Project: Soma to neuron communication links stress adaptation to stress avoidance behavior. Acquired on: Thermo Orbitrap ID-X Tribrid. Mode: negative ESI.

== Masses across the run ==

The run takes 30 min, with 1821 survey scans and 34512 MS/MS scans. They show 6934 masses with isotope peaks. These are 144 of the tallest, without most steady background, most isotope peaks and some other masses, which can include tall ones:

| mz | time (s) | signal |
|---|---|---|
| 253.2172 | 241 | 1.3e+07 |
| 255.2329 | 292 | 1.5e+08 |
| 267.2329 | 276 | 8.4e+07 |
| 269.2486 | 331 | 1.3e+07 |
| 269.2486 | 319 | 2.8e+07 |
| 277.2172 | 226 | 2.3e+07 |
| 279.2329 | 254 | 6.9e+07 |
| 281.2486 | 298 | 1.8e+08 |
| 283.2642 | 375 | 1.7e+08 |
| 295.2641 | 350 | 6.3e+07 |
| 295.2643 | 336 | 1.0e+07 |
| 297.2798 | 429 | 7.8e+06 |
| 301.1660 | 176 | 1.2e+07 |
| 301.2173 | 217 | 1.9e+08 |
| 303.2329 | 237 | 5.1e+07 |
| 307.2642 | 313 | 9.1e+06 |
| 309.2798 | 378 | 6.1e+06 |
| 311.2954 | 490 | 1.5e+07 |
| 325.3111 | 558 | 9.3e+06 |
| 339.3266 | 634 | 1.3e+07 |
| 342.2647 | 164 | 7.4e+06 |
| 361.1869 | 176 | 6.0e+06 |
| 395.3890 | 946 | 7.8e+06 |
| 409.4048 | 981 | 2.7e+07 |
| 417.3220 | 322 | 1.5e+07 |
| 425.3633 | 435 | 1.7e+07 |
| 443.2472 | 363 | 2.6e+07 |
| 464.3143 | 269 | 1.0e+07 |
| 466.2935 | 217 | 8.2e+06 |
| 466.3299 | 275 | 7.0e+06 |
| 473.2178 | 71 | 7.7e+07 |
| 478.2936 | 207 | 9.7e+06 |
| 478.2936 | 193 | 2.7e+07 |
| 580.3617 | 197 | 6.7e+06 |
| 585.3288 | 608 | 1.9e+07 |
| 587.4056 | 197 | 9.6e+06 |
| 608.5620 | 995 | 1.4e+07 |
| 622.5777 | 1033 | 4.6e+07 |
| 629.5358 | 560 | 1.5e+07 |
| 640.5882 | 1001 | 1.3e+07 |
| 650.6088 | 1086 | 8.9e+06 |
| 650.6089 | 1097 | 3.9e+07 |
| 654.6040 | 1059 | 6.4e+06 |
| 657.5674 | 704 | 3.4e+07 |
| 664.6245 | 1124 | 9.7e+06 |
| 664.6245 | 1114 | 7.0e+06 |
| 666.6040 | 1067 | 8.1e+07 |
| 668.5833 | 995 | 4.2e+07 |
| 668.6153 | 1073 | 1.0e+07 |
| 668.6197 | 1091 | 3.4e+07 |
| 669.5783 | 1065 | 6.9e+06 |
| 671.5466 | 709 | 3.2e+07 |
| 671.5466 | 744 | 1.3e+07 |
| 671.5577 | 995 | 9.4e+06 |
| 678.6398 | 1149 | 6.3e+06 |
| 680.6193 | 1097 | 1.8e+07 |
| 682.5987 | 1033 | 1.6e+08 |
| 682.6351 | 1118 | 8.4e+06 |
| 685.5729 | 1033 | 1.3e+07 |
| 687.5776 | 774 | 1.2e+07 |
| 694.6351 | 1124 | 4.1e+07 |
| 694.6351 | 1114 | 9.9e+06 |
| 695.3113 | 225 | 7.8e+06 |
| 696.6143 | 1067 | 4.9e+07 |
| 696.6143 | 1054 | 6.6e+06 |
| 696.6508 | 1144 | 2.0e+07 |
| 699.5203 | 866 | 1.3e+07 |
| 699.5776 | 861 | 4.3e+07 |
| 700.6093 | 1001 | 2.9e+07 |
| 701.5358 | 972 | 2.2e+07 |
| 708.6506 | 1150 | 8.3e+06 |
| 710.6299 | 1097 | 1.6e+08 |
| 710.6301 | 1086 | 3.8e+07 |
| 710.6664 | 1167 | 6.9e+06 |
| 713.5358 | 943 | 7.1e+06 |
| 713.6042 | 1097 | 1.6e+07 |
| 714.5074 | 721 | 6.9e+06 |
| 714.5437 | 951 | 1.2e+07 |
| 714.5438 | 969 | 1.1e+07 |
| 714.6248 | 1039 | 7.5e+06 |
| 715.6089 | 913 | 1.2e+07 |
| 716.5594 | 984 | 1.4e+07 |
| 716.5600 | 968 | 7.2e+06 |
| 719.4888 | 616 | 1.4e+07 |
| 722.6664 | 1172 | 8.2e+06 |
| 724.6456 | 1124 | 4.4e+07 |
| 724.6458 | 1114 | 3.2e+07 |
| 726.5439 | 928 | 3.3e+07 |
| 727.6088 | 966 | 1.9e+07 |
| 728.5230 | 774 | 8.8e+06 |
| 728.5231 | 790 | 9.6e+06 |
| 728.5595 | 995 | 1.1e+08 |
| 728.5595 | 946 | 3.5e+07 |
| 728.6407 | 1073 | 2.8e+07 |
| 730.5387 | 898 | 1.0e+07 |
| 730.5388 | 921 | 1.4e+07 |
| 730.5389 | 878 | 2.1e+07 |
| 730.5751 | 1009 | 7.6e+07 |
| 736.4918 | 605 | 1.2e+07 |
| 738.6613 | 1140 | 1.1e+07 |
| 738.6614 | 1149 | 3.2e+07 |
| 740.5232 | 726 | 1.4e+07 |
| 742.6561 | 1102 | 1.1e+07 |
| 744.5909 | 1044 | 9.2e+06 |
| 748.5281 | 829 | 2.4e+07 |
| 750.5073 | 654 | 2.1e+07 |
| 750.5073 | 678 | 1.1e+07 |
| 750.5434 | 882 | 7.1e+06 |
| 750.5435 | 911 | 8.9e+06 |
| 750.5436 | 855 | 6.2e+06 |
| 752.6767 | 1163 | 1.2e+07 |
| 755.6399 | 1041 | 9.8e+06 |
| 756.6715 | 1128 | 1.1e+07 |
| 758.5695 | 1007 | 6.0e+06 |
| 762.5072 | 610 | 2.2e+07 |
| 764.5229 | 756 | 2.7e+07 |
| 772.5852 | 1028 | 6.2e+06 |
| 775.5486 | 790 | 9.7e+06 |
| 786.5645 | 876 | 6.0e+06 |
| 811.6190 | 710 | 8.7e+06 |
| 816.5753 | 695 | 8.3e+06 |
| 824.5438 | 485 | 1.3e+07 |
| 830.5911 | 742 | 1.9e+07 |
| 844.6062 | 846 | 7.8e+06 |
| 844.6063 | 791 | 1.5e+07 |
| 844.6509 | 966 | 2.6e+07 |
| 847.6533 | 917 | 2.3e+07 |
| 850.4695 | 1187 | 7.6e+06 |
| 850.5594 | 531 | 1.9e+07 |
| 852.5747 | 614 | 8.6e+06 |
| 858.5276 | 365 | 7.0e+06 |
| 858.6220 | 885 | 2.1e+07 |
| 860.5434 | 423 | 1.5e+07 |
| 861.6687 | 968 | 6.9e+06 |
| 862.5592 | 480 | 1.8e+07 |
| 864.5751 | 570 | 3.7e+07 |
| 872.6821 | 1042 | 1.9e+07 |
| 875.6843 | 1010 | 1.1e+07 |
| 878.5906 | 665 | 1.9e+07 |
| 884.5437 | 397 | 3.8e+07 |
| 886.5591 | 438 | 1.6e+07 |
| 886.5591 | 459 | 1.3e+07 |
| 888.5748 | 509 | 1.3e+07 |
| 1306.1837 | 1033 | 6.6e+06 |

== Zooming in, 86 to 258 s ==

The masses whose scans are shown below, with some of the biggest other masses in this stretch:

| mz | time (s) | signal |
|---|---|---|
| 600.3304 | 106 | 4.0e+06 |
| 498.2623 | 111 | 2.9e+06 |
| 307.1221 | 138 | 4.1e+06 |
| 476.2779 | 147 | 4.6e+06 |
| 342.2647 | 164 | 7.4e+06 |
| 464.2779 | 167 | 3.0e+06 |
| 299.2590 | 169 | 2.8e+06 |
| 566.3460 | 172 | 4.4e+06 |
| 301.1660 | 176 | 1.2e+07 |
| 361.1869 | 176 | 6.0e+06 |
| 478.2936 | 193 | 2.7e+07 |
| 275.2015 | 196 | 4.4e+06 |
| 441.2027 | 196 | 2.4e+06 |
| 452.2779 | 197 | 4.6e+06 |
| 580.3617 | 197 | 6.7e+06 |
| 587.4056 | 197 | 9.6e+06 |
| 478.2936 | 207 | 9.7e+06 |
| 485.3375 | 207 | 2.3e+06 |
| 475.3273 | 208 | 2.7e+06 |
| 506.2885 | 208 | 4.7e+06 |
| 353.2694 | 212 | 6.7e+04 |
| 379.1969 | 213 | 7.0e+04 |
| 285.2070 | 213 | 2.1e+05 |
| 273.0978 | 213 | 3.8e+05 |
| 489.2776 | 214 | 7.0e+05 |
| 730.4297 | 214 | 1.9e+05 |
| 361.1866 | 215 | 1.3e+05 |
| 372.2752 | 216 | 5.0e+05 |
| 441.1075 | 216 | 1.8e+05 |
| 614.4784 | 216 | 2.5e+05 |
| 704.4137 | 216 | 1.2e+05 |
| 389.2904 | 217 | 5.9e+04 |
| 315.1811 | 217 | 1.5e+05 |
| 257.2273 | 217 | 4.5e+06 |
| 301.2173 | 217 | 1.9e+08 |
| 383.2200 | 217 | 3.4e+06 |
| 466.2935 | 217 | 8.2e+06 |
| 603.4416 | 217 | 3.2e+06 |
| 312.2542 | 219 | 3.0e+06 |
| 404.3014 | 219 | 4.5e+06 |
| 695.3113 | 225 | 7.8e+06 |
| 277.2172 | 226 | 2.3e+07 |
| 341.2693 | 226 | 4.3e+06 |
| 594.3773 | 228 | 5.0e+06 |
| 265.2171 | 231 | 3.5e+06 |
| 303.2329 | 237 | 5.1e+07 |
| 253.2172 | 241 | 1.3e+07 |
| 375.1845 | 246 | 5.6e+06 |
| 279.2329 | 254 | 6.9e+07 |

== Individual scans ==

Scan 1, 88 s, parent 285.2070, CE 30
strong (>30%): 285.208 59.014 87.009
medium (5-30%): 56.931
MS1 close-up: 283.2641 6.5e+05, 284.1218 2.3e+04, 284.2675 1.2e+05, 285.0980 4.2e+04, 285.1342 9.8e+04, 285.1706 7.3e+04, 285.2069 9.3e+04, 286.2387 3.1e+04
Ion formula C16H29O4-; adduct and structure open. Confidence 0.99.
Annotated peaks:
  285.208: C16H29O4- precursor
  87.009: C3H3O3-
  59.014: C2H3O2-

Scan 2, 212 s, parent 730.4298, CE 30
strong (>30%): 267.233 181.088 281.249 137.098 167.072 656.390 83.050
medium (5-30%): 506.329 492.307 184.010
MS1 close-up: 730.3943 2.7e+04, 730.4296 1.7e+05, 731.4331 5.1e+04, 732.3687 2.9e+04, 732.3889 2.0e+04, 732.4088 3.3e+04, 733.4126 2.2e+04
Best ion formula, uncertain: C37H65NO11P-. Confidence 0.64.
Annotated peaks:
  281.249: C18H33O2-
  267.233: C17H31O2-
  184.010: C3H6NO8-
  181.088: C10H13O3-
  167.072: C9H11O3-
  137.098: C9H13O-
  83.050: C5H7O-

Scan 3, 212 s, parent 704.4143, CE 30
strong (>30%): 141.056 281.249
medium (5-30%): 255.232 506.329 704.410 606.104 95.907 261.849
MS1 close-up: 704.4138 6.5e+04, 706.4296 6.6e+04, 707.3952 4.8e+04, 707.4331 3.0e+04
Best ion formula, uncertain: C35H63NO11P-.
Annotated peaks:
  704.410: C35H63NO11P- precursor
  506.329: C32H44NO4-
  281.249: C18H33O2-
  255.232: C16H31O2-
  141.056: C7H9O3-

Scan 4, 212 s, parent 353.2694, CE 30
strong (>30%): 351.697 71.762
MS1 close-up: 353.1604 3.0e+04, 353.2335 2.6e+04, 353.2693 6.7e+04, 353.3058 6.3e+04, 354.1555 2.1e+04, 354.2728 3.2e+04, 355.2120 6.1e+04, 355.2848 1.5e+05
Ion formula C21H37O4-; adduct and structure open. This scan alone may not settle the call. The spectrum may be mixed.

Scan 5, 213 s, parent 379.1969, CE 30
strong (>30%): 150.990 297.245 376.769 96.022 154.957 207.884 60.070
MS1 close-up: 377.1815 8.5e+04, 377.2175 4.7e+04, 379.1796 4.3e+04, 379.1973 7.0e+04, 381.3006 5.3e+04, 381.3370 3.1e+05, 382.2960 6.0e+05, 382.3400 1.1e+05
Best ion formula, uncertain: C17H31O9-. Another ion of the same compound would help confirm this. Much of the strong signal is not assigned to this ion.

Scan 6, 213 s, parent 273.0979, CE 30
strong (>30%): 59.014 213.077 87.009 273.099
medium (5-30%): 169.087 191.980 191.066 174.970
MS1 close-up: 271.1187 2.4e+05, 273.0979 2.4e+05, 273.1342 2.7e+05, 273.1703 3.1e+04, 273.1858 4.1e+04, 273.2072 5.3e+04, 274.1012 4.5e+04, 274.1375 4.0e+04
Ion formula C12H17O7-; adduct and structure open. Confidence 0.99.
Annotated peaks:
  273.099: C12H17O7- precursor
  213.077: C10H13O5- (loss of C2H4O2)
  169.087: C9H13O3-
  87.009: C3H3O3-
  59.014: C2H3O2-

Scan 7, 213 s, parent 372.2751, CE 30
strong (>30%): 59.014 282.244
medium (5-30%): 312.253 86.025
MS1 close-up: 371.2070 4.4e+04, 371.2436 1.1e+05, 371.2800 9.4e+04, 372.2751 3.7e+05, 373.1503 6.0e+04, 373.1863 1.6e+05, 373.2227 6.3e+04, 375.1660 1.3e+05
Ion formula C20H38NO5-; adduct and structure open. Confidence 0.96.
Annotated peaks:
  282.244: C17H32NO2- (loss of C3H6O3)
  86.025: C3H4NO2-
  59.014: C2H3O2-

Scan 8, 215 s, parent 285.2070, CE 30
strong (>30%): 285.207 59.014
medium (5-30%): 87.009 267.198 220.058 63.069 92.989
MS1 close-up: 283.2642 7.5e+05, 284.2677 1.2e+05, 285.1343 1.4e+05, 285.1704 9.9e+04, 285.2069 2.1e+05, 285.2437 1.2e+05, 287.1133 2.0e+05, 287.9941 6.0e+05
Ion formula C16H29O4-; adduct and structure open. Confidence 1.00.
Annotated peaks:
  285.207: C16H29O4- precursor
  267.198: C16H27O3- (loss of H2O)
  87.009: C3H3O3-
  59.014: C2H3O2-

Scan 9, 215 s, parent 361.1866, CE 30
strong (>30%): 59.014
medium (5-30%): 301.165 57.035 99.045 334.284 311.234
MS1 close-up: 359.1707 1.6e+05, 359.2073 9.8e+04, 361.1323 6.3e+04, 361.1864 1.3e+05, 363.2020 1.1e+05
Ion formula C17H29O8-; adduct and structure open. Confidence 0.99.
Annotated peaks:
  301.165: C15H25O6- (loss of C2H4O2)
  99.045: C5H7O2-
  59.014: C2H3O2-
  57.035: C3H5O-

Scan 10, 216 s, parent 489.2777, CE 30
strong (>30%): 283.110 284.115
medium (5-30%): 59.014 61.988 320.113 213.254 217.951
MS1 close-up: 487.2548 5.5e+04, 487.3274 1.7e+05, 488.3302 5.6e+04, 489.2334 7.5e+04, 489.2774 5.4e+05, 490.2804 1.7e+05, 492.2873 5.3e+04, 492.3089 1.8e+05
Best ion formula, uncertain: C28H42O5P-. This scan alone may not settle the call. Confidence 0.76.
Annotated peaks:
  283.110: C14H20O4P-
  59.014: C2H3O2-

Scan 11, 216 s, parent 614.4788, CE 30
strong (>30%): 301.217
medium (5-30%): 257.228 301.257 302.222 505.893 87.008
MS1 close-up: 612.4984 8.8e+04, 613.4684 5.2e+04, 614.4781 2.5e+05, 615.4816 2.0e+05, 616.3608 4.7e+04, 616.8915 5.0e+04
Ranked ion formulas (unconfirmed): C38H64NO5- 0.82. If C38H64NO5-: fragment formulas: 301.217 C20H29O2-, 257.228 C19H29-, 87.008 C3H3O3-.

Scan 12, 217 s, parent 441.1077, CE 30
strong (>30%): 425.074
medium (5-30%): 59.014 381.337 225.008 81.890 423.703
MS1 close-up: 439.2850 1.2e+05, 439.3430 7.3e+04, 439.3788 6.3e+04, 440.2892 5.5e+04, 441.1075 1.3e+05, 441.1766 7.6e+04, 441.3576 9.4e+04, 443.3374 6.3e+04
Best ion formula, uncertain: C20H18ClN6O4-. This scan alone may not settle the call. The spectrum may be mixed.

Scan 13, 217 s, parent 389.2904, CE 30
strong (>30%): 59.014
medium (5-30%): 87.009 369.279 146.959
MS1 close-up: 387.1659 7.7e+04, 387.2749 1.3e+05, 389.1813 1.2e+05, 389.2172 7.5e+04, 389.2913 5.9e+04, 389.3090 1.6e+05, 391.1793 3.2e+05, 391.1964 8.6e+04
Ion formula C21H41O6-; adduct and structure open. This scan alone may not settle the call. Confidence 0.92. The spectrum may be mixed.
Annotated peaks:
  87.009: C3H3O3-
  59.014: C2H3O2-

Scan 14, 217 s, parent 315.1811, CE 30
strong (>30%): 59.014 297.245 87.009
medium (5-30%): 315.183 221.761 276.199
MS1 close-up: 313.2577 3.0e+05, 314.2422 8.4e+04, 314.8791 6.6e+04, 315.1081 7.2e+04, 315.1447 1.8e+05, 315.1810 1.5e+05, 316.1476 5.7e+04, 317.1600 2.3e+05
Best ion formula, uncertain: C16H27O6-. Confidence 0.65. The spectrum may be mixed.
Annotated peaks:
  315.183: C16H27O6- precursor
  87.009: C3H3O3-
  59.014: C2H3O2-

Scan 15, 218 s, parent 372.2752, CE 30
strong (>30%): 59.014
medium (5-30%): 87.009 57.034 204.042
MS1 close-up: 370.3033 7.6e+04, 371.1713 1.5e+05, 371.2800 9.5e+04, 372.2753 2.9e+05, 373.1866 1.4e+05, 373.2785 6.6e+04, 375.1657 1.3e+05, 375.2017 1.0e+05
Likely formula C20H39NO5 ([M-H]-, ion C20H38NO5-). Confidence 0.73.
Annotated peaks:
  87.009: C3H3O3-
  59.014: C2H3O2-
  57.034: C3H5O-

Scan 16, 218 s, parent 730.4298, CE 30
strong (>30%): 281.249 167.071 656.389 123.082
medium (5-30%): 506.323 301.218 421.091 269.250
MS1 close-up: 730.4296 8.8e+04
Best ion formula, uncertain: C37H65NO11P-.
Annotated peaks:
  506.323: C29H46O7-•
  421.091: C16H22O11P-
  301.218: C20H29O2-
  281.249: C18H33O2-
  167.071: C9H11O3-
  123.082: C8H11O-

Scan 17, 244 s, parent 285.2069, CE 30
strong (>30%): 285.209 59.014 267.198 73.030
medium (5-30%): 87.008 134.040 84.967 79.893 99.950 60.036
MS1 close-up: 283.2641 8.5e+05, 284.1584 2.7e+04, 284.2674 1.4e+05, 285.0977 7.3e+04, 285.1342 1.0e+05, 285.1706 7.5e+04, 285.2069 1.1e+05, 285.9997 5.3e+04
Ion formula C16H29O4-; adduct and structure open. The spectrum may be mixed.

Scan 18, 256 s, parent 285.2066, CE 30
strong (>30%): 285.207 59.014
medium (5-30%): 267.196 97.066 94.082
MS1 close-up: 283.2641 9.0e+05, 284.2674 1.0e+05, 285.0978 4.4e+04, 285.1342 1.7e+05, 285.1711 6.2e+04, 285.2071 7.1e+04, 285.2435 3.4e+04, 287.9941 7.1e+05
Likely formula C16H30O4 ([M-H]-, ion C16H29O4-). Confidence 0.73. The spectrum may be mixed.
Annotated peaks:
  285.207: C16H29O4- precursor
  267.196: C16H27O3- (loss of H2O)
  97.066: C6H9O-
  59.014: C2H3O2-

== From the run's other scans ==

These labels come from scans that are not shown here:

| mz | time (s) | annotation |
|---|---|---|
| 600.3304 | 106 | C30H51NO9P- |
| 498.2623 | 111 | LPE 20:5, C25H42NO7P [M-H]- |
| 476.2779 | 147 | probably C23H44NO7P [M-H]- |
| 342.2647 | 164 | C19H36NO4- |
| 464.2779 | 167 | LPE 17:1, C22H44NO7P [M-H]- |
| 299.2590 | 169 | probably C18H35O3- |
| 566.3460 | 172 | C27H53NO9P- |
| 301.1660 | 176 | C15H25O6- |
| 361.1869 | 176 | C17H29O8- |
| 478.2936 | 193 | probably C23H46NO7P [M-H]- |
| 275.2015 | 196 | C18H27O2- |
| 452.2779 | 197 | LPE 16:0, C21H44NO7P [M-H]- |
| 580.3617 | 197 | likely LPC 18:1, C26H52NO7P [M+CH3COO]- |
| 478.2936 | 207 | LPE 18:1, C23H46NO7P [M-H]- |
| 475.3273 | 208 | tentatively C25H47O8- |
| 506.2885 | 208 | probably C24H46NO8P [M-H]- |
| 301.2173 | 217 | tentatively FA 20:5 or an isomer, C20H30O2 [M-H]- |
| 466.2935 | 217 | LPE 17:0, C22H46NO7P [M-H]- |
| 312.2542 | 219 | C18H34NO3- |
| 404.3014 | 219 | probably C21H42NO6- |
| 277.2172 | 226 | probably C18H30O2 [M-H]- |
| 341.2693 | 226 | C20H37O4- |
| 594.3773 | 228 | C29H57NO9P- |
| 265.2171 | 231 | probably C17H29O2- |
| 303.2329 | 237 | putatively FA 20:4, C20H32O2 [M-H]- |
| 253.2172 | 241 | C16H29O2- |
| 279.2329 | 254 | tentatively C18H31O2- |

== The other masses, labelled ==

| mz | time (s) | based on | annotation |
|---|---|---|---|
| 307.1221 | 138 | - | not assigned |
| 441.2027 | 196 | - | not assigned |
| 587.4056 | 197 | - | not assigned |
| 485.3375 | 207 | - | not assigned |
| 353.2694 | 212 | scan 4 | probably C21H37O4- (the spectrum may be mixed) |
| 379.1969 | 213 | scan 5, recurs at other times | tentatively C17H31O9- (the spectrum may be mixed) (perhaps background, or a peak's tail) |
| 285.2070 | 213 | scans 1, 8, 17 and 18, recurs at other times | probably C16H30O4 [M-H]- (the spectrum may be mixed) (perhaps background, or a peak's tail) |
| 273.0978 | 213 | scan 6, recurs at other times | C12H17O7- (perhaps background, or a peak's tail) |
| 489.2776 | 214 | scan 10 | tentatively C28H42O5P- |
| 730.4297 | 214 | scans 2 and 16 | tentatively C37H65NO11P- |
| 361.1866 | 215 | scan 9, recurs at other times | C17H29O8- (perhaps background, or a peak's tail) |
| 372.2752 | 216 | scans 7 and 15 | probably C20H39NO5 [M-H]- |
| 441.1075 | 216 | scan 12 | tentatively C20H18ClN6O4- (the spectrum may be mixed) |
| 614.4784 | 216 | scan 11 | not assigned |
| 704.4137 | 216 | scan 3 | tentatively C35H63NO11P- |
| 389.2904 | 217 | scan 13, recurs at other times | probably C21H41O6- (the spectrum may be mixed) (perhaps background, or a peak's tail) |
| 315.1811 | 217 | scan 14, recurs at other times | tentatively C16H27O6- (the spectrum may be mixed) (perhaps background, or a peak's tail) |
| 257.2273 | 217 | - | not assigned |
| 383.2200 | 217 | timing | probably [M-H+CH3COONa]- of the molecule that gives 301.2173 (tentatively FA 20:5 or an isomer) |
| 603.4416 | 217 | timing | probably [2M-H]- of the molecule that gives 301.2173 (tentatively FA 20:5 or an isomer) |
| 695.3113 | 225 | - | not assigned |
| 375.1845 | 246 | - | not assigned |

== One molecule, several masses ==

- At 217 s, 3 masses probably come from one molecule, tentatively FA 20:5 or an isomer (C20H30O2): 301.2173 [M-H]-, 383.2200 [M-H+CH3COONa]- and 603.4416 [2M-H]-.